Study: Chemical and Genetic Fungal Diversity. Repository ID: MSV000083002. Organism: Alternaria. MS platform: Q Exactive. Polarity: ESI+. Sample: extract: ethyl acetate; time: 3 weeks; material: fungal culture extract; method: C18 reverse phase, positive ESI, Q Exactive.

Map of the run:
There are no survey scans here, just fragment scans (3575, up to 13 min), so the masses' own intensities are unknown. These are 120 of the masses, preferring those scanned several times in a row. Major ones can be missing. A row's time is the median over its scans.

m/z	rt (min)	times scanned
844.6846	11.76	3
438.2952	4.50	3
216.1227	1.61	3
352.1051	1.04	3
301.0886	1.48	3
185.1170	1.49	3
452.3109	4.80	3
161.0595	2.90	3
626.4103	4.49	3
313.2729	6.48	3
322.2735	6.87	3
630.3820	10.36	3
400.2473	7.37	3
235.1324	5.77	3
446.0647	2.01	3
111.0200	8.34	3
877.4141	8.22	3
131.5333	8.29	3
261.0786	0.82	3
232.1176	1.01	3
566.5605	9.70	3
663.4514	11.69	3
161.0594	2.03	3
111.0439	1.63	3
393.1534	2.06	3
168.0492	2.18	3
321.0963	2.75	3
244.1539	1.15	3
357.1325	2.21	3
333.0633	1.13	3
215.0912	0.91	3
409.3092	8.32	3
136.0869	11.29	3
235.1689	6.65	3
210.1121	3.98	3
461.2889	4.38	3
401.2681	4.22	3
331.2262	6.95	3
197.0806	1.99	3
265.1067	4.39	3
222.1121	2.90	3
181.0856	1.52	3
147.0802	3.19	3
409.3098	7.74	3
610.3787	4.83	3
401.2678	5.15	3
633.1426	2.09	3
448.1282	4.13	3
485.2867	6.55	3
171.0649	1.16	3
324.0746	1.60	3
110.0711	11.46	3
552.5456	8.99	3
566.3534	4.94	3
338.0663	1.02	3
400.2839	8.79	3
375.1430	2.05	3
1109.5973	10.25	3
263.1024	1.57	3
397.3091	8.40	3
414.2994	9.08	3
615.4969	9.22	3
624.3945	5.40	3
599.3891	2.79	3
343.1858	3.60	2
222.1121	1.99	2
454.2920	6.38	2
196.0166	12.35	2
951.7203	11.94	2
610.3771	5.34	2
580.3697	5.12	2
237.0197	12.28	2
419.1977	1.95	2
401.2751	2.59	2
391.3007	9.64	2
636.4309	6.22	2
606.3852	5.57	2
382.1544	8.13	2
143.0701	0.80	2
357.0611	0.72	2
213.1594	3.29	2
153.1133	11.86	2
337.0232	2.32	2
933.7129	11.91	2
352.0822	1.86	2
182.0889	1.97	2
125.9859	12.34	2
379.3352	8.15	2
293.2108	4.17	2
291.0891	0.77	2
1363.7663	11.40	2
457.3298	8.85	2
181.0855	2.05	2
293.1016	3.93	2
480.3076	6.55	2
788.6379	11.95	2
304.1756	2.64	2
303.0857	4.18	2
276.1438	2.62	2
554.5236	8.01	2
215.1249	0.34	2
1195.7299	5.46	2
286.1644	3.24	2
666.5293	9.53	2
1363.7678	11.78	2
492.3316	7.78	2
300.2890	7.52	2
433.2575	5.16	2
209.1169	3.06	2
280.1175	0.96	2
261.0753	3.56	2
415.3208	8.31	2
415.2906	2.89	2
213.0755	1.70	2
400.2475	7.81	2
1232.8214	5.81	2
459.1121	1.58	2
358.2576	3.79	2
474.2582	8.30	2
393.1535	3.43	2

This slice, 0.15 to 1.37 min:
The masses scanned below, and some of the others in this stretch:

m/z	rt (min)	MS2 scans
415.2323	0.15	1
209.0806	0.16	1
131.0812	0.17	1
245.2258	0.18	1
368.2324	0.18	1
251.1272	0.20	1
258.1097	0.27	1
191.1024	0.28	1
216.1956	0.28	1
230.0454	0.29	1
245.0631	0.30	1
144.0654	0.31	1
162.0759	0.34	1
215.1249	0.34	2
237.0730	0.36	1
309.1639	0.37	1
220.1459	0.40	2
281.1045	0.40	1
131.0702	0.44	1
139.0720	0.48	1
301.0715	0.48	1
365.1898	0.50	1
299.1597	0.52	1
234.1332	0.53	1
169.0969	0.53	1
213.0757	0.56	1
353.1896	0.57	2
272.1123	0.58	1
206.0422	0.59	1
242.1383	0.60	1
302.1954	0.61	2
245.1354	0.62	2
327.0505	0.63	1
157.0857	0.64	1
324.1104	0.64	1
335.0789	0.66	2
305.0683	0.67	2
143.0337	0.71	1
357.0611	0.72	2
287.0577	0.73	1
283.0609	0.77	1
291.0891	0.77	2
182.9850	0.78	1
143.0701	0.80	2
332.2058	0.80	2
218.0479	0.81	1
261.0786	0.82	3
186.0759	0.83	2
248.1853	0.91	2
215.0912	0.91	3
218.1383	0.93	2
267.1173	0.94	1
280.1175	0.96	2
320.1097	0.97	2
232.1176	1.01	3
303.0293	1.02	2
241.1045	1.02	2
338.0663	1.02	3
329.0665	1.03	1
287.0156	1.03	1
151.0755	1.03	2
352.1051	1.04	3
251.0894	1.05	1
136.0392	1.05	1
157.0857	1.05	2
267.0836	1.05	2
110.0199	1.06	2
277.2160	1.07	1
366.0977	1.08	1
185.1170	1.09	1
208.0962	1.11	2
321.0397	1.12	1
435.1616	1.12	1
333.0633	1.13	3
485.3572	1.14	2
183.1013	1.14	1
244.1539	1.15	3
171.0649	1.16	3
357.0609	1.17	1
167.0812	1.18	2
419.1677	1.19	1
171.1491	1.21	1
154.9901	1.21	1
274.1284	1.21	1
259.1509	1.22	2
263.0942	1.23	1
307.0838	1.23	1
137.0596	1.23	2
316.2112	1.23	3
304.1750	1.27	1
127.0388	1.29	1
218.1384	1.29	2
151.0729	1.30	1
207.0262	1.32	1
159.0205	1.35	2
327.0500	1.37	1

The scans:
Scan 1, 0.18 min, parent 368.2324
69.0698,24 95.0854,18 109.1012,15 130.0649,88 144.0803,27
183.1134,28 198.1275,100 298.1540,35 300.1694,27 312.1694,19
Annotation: C22H30N3O2+; most likely C22H29N3O2 as [M+H]+. No structure assigned. (p = 0.98).
Candidates for C22H29N3O2 [M+H]+, with the chance of each:
  0.06 Brevicompanine B, C=CC(C)(C)C12CC3C(=O)NC(CC(C)C)C(=O)N3C1Nc1ccccc12
  0.05 CC(C)=CCC12CC3C(=O)NC(CC(C)C)C(=O)N3C1Nc1ccccc12
  0.89 other
Annotated peaks:
  m/z 312.1694 C18H22N3O2+
  m/z 300.1694 C17H22N3O2+
  m/z 298.1540 C17H20N3O2+
  m/z 198.1275 C14H16N+
  m/z 183.1134 C9H15N2O2+
  m/z 144.0803 C10H10N+
  m/z 130.0649 C9H8N+
  m/z 109.1012 C8H13+
  m/z 95.0854 C7H11+
  m/z 69.0698 C5H9+

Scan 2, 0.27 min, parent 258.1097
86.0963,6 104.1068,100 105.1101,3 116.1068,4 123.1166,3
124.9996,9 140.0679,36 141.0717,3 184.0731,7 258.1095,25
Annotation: The ion is C8H21NO6P+. (p = 1.00). Class: Glycerophospholipids.
Annotated peaks:
  m/z 258.1095 precursor
  m/z 184.0731 C5H15NO4P+
  m/z 124.9996 C2H6O4P+
  m/z 104.1068 C5H14NO+
  m/z 86.0963 C5H12N+

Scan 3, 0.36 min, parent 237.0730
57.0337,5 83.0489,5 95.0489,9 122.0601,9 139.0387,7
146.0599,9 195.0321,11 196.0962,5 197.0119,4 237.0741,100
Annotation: Best ion formula, uncertain: C10H14NaO5+. This scan alone may not settle the call.

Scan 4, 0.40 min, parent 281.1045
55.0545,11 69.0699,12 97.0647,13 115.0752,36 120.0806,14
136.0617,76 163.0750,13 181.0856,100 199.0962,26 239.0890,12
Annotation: Best ion formula, uncertain: C14H18ClN2O2+. This spectrum alone may not be enough to confirm it.

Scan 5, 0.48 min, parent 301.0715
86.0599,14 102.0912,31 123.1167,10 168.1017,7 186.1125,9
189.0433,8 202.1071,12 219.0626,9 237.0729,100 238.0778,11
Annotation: Fragments with one fitting formula: 168.1017 C9H14NO2+, 102.0912 C5H12NO+, 86.0599 C4H8NO+. Formula: undetermined. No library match.

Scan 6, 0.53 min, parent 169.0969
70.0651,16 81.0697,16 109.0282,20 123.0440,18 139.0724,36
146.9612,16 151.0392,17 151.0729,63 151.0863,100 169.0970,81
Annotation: The ion is C8H13N2O2+. (p = 0.98).
Annotated peaks:
  m/z 169.0970 precursor
  m/z 151.0863 C8H11N2O+
  m/z 123.0440 C7H7O2+
  m/z 109.0282 C6H5O2+
  m/z 81.0697 C6H9+
  m/z 70.0651 C4H8N+

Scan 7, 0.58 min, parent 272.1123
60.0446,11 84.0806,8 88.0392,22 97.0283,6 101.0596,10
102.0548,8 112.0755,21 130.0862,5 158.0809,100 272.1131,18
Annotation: Best ion formula, uncertain: C12H18NO6+. (p = 0.81). Class: Carboxylic acids and derivatives.
Annotated peaks:
  m/z 272.1131 precursor
  m/z 158.0809 C7H12NO3+
  m/z 130.0862 C6H12NO2+
  m/z 112.0755 C6H10NO+
  m/z 102.0548 C4H8NO2+
  m/z 101.0596 C5H9O2+
  m/z 97.0283 C5H5O2+
  m/z 88.0392 C3H6NO2+
  m/z 84.0806 C5H10N+
  m/z 60.0446 C2H6NO+

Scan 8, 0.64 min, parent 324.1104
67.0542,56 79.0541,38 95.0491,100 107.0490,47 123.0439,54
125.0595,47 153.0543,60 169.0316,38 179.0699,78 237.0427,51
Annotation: Precursor ion composition C12H22NO7S+; no structure assigned.
Annotated peaks:
  m/z 237.0427 C8H13O6S+
  m/z 179.0699 C10H11O3+
  m/z 169.0316 C8H9O2S+
  m/z 153.0543 C8H9O3+
  m/z 125.0595 C7H9O2+
  m/z 123.0439 C7H7O2+
  m/z 107.0490 C7H7O+
  m/z 95.0491 C6H7O+
  m/z 79.0541 C6H7+
  m/z 67.0542 C5H7+

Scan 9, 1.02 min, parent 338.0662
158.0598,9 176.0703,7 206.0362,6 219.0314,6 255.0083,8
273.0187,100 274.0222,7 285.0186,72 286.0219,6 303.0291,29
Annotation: C12H18Cl2N3O4+; most likely C12H14Cl2N2O4 as [M+NH4]+. No structure assigned. (p = 0.86).
Candidates for C12H14Cl2N2O4 [M+NH4]+, with the chance of each:
  0.18 NC(=O)c1ccc(C(O)C(CO)NC(=O)C(Cl)Cl)cc1
  0.12 O=CNc1ccc(C(O)C(CO)NC(=O)C(Cl)Cl)cc1 (in silico)
  0.70 other
Annotated peaks:
  m/z 303.0291 C12H13Cl2N2O3+
  m/z 285.0186 C12H11Cl2N2O2+
  m/z 273.0187 C11H11Cl2N2O2+
  m/z 255.0083 C11H9Cl2N2O+
  m/z 219.0314 C11H8ClN2O+
  m/z 206.0362 C11H9ClNO+
  m/z 176.0703 C10H10NO2+
  m/z 158.0598 C10H8NO+

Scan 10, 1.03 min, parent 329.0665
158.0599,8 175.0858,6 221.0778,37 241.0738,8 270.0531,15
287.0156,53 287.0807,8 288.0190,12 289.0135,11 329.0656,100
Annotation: Formula: undetermined. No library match.

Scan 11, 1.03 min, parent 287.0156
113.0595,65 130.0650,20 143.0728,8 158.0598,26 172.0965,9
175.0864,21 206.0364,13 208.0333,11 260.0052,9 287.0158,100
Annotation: Losses from the precursor: HCN to 260.0052. Ranked ion formulas (unconfirmed): C10H11N2O4S2+ 0.11. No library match.

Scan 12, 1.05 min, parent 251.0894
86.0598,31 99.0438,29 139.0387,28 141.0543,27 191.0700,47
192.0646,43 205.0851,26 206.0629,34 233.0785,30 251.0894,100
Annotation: Best ion formula, uncertain: C11H16NaO5+. Another ion of the same compound would help confirm this. (p = 0.76).
Annotated peaks:
  m/z 251.0894 precursor
  m/z 233.0785 C11H14NaO4+
  m/z 191.0700 C11H11O3+
  m/z 141.0543 C7H9O3+
  m/z 139.0387 C7H7O3+
  m/z 99.0438 C5H7O2+

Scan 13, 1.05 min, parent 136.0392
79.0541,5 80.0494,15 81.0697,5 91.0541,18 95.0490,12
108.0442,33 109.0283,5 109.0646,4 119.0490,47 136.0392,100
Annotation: The ion is C7H6NO2+.

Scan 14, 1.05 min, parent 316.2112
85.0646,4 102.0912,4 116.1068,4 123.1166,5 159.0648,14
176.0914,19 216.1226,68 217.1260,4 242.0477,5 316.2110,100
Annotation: [M+H]+ of C16H29NO5; best candidate, uncertain: COC(=O)CCC(=O)OCCN1C(C)(C)CC(O)CC1(C)C. (p = 0.65).
Candidates for C16H29NO5 [M+H]+, with the chance of each:
  0.65 COC(=O)CCC(=O)OCCN1C(C)(C)CC(O)CC1(C)C
  0.06 C=C(CC(=O)OC)OOCCN1C(C)(C)CC(O)CC1(C)C
  0.03 COC(=O)CCC(=O)OCCN1C(C)(C)CCC(O)C1(C)C
  0.26 other
Annotated peaks:
  m/z 316.2110 precursor
  m/z 216.1226 C10H18NO4+
  m/z 176.0914 C7H14NO4+
  m/z 159.0648 C7H11O4+
  m/z 123.1166 C9H15+
  m/z 116.1068 C6H14NO+
  m/z 102.0912 C5H12NO+
  m/z 85.0646 C5H9O+

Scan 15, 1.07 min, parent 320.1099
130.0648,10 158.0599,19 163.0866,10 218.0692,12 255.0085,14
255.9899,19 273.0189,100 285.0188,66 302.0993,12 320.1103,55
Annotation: Best ion formula, uncertain: C14H19NNaO6+. This scan alone may not settle the call. Some main peaks are unassigned, so the spectrum may be mixed.

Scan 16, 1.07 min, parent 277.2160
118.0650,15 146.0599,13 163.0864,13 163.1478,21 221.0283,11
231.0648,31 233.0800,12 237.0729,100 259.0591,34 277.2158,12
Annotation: Best ion formula, uncertain: C18H29O2+. Some main peaks are unassigned, so the spectrum may be mixed.

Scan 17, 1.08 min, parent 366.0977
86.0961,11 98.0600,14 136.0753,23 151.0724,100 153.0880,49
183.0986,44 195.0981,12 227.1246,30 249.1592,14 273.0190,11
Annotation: Fragments with one fitting formula: 136.0753 C8H10NO+, 98.0600 C5H8NO+, 86.0961 C5H12N+. Formula: undetermined. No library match.

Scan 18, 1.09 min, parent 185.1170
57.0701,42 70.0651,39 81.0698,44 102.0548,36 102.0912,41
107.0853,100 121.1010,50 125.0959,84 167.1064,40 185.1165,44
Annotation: Losses from the precursor: H2O to 167.1064, C2H4O2 to 125.0959, CH2O2 + H2O to 121.1010. Fragments with one fitting formula: 125.0959 C8H13O+, 121.1010 C9H13+, 107.0853 C8H11+, 81.0698 C6H9+, 57.0701 C4H9+. Formula: undetermined. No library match.

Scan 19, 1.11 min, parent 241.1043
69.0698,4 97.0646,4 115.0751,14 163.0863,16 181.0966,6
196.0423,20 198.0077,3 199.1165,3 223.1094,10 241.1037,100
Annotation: The ion is C10H18NaO5+. This scan alone may not settle the call.

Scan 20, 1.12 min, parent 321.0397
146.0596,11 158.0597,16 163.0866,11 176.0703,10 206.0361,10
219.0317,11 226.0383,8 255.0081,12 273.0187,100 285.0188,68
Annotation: Tentatively NC(=O)c1ccc(C(O)C(CO)NC(=O)C(Cl)Cl)cc1 or a related isomer (C12H14Cl2N2O4, [M+H]+). (p = 0.51).
Candidates for C12H14Cl2N2O4 [M+H]+, with the chance of each:
  0.36 NC(=O)c1ccc(C(O)C(CO)NC(=O)C(Cl)Cl)cc1
  0.03 O=CNc1ccc(C(O)C(CO)NC(=O)C(Cl)Cl)cc1 (in silico)
  0.61 other
Annotated peaks:
  m/z 285.0188 C12H11Cl2N2O2+
  m/z 273.0187 C11H11Cl2N2O2+
  m/z 255.0081 C11H9Cl2N2O+
  m/z 219.0317 C11H8ClN2O+
  m/z 206.0361 C11H9ClNO+
  m/z 176.0703 C10H10NO2+
  m/z 163.0866 C9H11N2O+
  m/z 158.0597 C10H8NO+
  m/z 146.0596 C9H8NO+

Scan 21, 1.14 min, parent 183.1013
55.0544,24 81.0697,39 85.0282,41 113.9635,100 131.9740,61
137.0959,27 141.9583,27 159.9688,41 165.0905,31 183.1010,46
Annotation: The ion is C10H15O3+. (p = 0.99).
Annotated peaks:
  m/z 183.1010 precursor
  m/z 165.0905 C10H13O2+
  m/z 137.0959 C9H13O+
  m/z 85.0282 C4H5O2+
  m/z 81.0697 C6H9+
  m/z 55.0544 C4H7+

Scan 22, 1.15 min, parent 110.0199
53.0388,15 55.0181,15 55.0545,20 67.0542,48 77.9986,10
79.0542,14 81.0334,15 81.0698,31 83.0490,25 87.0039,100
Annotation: Fragments with one fitting formula: 55.0181 C3H3O+. Formula: undetermined. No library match.

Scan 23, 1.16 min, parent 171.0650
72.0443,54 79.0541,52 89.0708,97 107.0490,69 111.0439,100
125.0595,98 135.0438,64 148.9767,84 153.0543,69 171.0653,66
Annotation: C8H11O4+; most likely C8H10O4 as [M+H]+. No structure assigned. (p = 0.79).
Annotated peaks:
  m/z 171.0653 precursor
  m/z 153.0543 C8H9O3+
  m/z 135.0438 C8H7O2+
  m/z 125.0595 C7H9O2+
  m/z 111.0439 C6H7O2+
  m/z 107.0490 C7H7O+
  m/z 79.0541 C6H7+

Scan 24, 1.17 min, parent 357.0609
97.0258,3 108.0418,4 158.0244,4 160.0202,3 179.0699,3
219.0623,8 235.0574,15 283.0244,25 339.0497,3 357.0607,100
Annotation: Losses from the precursor: H2O to 339.0497. Formula: undetermined. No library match.

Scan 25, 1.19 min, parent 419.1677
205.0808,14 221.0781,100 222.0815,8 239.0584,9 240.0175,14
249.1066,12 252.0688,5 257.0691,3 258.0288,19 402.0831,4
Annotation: Best ion formula, uncertain: C20H28NaO8+. (p = 0.84).
Annotated peaks:
  m/z 221.0781 C10H14NaO4+

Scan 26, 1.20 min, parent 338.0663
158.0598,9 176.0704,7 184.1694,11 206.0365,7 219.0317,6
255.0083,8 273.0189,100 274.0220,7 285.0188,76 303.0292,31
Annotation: C12H18Cl2N3O4+; most likely C12H14Cl2N2O4 as [M+NH4]+. No structure assigned. (p = 0.86). Class: Benzene and substituted derivatives.
Candidates for C12H14Cl2N2O4 [M+NH4]+, with the chance of each:
  0.18 NC(=O)c1ccc(C(O)C(CO)NC(=O)C(Cl)Cl)cc1
  0.12 O=CNc1ccc(C(O)C(CO)NC(=O)C(Cl)Cl)cc1 (in silico)
  0.70 other
Annotated peaks:
  m/z 303.0292 C12H13Cl2N2O3+
  m/z 285.0188 C12H11Cl2N2O2+
  m/z 273.0189 C11H11Cl2N2O2+
  m/z 255.0083 C11H9Cl2N2O+
  m/z 219.0317 C11H8ClN2O+
  m/z 206.0365 C11H9ClNO+
  m/z 176.0704 C10H10NO2+
  m/z 158.0598 C10H8NO+

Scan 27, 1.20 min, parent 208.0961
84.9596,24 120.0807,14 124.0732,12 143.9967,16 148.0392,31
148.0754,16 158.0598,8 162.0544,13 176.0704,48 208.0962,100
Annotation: Best ion formula, uncertain: C11H14NO3+. (p = 0.78).
Annotated peaks:
  m/z 208.0962 precursor
  m/z 176.0704 C10H10NO2+
  m/z 162.0544 C9H8NO2+
  m/z 158.0598 C10H8NO+
  m/z 148.0754 C9H10NO+
  m/z 148.0392 C8H6NO2+
  m/z 120.0807 C8H10N+

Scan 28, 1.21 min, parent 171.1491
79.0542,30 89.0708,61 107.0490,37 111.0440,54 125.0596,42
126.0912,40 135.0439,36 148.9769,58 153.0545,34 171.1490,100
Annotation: The ion is C9H19N2O+. This scan alone may not settle the call.

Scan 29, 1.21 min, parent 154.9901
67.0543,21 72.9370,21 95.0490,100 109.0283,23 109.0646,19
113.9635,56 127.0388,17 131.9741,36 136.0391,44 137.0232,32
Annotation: Probably not a sample metabolite as such: iron adduct ion, FeC4H7N2O+. This scan alone may not settle the call. (p = 0.92)

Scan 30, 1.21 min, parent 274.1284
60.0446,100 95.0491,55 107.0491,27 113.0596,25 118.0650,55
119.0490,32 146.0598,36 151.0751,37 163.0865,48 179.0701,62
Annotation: Best ion formula, uncertain: C12H20NO6+. This scan alone may not settle the call. (p = 0.87).
Annotated peaks:
  m/z 179.0701 C10H11O3+
  m/z 151.0751 C9H11O2+
  m/z 146.0598 C9H8NO+
  m/z 119.0490 C8H7O+
  m/z 118.0650 C8H8N+
  m/z 113.0596 C6H9O2+
  m/z 107.0491 C7H7O+
  m/z 95.0491 C6H7O+
  m/z 60.0446 C2H6NO+

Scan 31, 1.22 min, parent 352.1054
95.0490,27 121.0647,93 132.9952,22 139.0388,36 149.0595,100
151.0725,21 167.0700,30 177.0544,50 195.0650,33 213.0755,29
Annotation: Probably not a sample metabolite as such: calcium adduct ion, CaC15H22NO6+. (p = 0.52)

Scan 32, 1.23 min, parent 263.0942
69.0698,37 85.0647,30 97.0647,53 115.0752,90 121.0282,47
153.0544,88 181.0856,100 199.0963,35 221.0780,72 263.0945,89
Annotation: Formula only (level 4): C11H18O5S, [M+H]+.
Annotated peaks:
  m/z 263.0945 precursor
  m/z 199.0963 C10H15O4+
  m/z 181.0856 C10H13O3+
  m/z 153.0544 C8H9O3+
  m/z 121.0282 C7H5O2+
  m/z 115.0752 C6H11O2+
  m/z 97.0647 C6H9O+
  m/z 85.0647 C5H9O+
  m/z 69.0698 C5H9+

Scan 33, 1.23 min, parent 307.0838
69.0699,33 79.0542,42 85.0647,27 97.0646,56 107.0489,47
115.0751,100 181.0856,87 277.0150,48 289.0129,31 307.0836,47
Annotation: The ion is C12H19O7S+. Another ion of the same compound would help confirm this. (p = 0.91).
Annotated peaks:
  m/z 307.0836 precursor
  m/z 181.0856 C10H13O3+
  m/z 115.0751 C6H11O2+
  m/z 107.0489 C7H7O+
  m/z 97.0646 C6H9O+
  m/z 85.0647 C5H9O+
  m/z 79.0542 C6H7+
  m/z 69.0699 C5H9+

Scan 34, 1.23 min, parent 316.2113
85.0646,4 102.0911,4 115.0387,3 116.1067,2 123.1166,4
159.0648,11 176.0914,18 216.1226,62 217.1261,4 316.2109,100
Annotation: [M+H]+ of C16H29NO5; best candidate, uncertain: COC(=O)CCC(=O)OCCN1C(C)(C)CC(O)CC1(C)C. (p = 0.65).
Candidates for C16H29NO5 [M+H]+, with the chance of each:
  0.65 COC(=O)CCC(=O)OCCN1C(C)(C)CC(O)CC1(C)C
  0.06 C=C(CC(=O)OC)OOCCN1C(C)(C)CC(O)CC1(C)C
  0.03 COC(=O)CCC(=O)OCCN1C(C)(C)CCC(O)C1(C)C
  0.26 other
Annotated peaks:
  m/z 316.2109 precursor
  m/z 216.1226 C10H18NO4+
  m/z 176.0914 C7H14NO4+
  m/z 159.0648 C7H11O4+
  m/z 123.1166 C9H15+
  m/z 115.0387 C5H7O3+
  m/z 102.0911 C5H12NO+
  m/z 85.0646 C5H9O+

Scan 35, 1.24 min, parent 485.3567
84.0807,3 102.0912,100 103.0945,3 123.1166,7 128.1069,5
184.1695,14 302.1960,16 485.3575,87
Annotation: Likely CC1(C)CC(OC(=O)CCC(=O)OC2CC(C)(C)N(CCO)C(C)(C)C2)CC(C)(C)N1CCO (C26H48N2O6, [M+H]+). (p = 0.72). Class: Piperidines.
Candidates for C26H48N2O6 [M+H]+, with the chance of each:
  0.72 CC1(C)CC(OC(=O)CCC(=O)OC2CC(C)(C)N(CCO)C(C)(C)C2)CC(C)(C)N1CCO
  0.04 CCON1C(C)(C)CC(OC(=O)CCC(=O)OC2CC(C)(C)N(OCC)C(C)(C)C2)CC1(C)C
  0.24 other
Annotated peaks:
  m/z 485.3575 precursor
  m/z 302.1960 C15H28NO5+ (piece *OC(=O)CCC(=O)OC1CC(C)(C)N(CCO)C(C)(C)C1)
  m/z 184.1695 C11H22NO+ (piece *C1CC(C)(C)N(CCO)C(C)(C)C1)
  m/z 128.1069 C7H14NO+
  m/z 123.1166 C9H15+
  m/z 102.0912 C5H12NO+

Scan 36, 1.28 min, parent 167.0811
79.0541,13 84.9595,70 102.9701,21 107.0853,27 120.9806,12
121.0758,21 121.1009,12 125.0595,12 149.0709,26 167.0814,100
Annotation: C8H11N2O2+; most likely C8H10N2O2 as [M+H]+. No structure assigned.

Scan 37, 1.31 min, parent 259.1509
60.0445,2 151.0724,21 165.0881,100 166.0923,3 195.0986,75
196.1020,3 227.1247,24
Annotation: C9H19N6O3+; most likely C9H18N6O3 as [M+H]+. No structure assigned. (p = 0.97).
Candidates for C9H18N6O3 [M+H]+, with the chance of each:
  0.45 COCNc1nc(NCOC)nc(NCOC)n1
  0.24 COCNc1nc(N)nc(N(COC)COC)n1
  0.31 other
Annotated peaks:
  m/z 227.1247 C8H15N6O2+
  m/z 195.0986 C7H11N6O+
  m/z 165.0881 C6H9N6+

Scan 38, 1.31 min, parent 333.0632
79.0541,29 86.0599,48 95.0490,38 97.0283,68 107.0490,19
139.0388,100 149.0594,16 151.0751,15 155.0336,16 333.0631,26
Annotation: Probably not a sample metabolite as such: calcium adduct ion, CaC15H17O6+. (p = 0.53)

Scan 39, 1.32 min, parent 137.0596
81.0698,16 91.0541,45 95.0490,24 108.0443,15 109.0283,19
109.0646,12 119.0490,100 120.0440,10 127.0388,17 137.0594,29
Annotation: The ion is C8H9O2+. (p = 1.00).
Annotated peaks:
  m/z 137.0594 precursor
  m/z 119.0490 C8H7O+
  m/z 109.0646 C7H9O+
  m/z 109.0283 C6H5O2+
  m/z 95.0490 C6H7O+
  m/z 91.0541 C7H7+
  m/z 81.0698 C6H9+

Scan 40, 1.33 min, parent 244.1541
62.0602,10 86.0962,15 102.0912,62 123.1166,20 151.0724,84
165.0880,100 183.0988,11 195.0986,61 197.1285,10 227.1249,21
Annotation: Best ion formula, uncertain: C12H22NO4+. Some main peaks are unassigned, so the spectrum may be mixed.

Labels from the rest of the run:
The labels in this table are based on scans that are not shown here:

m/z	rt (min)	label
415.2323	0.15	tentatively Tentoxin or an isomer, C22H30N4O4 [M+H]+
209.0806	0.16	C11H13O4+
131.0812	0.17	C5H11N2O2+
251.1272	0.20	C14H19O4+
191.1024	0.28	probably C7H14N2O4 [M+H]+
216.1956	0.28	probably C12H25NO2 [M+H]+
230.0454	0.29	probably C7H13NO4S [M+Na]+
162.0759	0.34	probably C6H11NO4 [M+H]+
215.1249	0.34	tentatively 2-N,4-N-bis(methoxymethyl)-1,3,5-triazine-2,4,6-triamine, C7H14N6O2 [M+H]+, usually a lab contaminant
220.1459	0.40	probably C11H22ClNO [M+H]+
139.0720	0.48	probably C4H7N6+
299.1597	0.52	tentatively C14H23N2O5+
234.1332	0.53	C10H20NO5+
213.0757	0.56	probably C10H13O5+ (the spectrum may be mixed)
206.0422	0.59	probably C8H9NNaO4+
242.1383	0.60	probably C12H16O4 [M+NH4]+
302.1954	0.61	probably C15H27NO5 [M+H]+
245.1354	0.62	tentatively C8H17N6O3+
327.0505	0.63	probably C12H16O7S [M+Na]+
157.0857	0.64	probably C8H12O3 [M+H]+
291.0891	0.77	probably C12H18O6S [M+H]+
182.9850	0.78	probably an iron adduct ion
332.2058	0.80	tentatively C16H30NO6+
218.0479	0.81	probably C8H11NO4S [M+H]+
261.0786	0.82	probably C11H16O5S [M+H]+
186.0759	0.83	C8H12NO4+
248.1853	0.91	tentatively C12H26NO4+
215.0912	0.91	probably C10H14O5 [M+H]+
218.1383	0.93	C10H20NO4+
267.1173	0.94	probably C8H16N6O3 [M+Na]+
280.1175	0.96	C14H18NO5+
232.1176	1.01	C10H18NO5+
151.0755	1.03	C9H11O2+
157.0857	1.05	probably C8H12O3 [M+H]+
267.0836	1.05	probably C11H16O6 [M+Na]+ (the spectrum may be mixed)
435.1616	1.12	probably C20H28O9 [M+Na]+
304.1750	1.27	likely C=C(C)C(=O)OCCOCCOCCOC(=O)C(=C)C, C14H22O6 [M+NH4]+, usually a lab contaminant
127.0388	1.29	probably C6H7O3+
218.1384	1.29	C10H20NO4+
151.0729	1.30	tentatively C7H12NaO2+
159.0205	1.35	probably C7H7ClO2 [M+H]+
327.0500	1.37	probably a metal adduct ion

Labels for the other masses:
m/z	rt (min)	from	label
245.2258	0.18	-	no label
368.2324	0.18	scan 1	probably C22H29N3O2 [M+H]+
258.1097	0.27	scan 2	C8H21NO6P+
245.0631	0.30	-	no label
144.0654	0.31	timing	probably [M+H-H2O]+ of the molecule that gives 162.0759 (C6H11NO4)
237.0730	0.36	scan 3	tentatively C10H14NaO5+
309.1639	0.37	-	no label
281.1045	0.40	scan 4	tentatively C14H18ClN2O2+
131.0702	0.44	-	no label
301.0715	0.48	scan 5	no label
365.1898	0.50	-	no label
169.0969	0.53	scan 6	C8H13N2O2+
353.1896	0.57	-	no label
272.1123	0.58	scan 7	tentatively C12H18NO6+
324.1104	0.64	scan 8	C12H22NO7S+
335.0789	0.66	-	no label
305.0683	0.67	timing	probably [M+H]+ of the molecule that gives 327.0505 (C12H16O7S)
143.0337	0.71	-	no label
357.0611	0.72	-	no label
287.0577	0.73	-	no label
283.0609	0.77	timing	probably [M+Na]+ of the molecule that gives 261.0786 (C11H16O5S)
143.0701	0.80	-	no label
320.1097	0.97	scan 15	tentatively C14H19NNaO6+ (the spectrum may be mixed)
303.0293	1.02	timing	probably [M+H-H2O]+ of the molecule that gives 338.0663 (C12H14Cl2N2O4)
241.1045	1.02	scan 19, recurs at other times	probably C10H18NaO5+ (perhaps background, or a peak's tail)
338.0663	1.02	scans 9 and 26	probably C12H14Cl2N2O4 [M+NH4]+
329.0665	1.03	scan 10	no label
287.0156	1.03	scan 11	no label
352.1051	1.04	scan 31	probably a calcium adduct ion
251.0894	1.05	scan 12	tentatively C11H16NaO5+
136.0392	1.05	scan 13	probably C7H6NO2+
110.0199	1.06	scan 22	no label
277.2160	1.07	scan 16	tentatively C18H29O2+ (the spectrum may be mixed)
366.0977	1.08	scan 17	no label
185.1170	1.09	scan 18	no label
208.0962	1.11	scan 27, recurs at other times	tentatively C11H14NO3+ (perhaps background, or a peak's tail)
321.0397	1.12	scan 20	tentatively NC(=O)c1ccc(C(O)C(CO)NC(=O)C(Cl)Cl)cc1 or an isomer, C12H14Cl2N2O4 [M+H]+
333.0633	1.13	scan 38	probably a calcium adduct ion
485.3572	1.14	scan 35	likely CC1(C)CC(OC(=O)CCC(=O)OC2CC(C)(C)N(CCO)C(C)(C)C2)CC(C)(C)N1CCO, C26H48N2O6 [M+H]+, usually a lab contaminant
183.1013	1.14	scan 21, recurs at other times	C10H15O3+ (perhaps background, or a peak's tail)
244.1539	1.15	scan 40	tentatively C12H22NO4+ (the spectrum may be mixed)
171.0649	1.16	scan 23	probably C8H10O4 [M+H]+
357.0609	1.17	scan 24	no label
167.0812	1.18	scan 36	probably C8H10N2O2 [M+H]+
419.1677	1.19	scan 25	tentatively C20H28NaO8+
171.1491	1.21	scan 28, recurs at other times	probably C9H19N2O+ (perhaps background, or a peak's tail)
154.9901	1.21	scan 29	probably an iron adduct ion
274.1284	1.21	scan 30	tentatively C12H20NO6+
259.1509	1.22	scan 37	probably C9H18N6O3 [M+H]+
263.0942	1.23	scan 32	probably C11H18O5S [M+H]+
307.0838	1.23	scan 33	probably C12H19O7S+
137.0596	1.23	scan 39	C8H9O2+
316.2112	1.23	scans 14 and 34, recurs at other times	tentatively COC(=O)CCC(=O)OCCN1C(C)(C)CC(O)CC1(C)C, C16H29NO5 [M+H]+, usually a lab contaminant (perhaps background, or a peak's tail)
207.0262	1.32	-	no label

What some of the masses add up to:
- At 0.34 min, 2 masses probably come from one molecule, C6H11NO4: 162.0759 [M+H]+ and 144.0654 [M+H-H2O]+.
- At 0.63 min, 2 masses probably come from one molecule, C12H16O7S: 327.0505 [M+Na]+ and 305.0683 [M+H]+.
- At 0.82 min, 2 masses probably come from one molecule, C11H16O5S: 261.0786 [M+H]+ and 283.0609 [M+Na]+.
- At 1.02 min, 2 masses probably come from one molecule, C12H14Cl2N2O4: 338.0663 [M+NH4]+ and 303.0293 [M+H-H2O]+.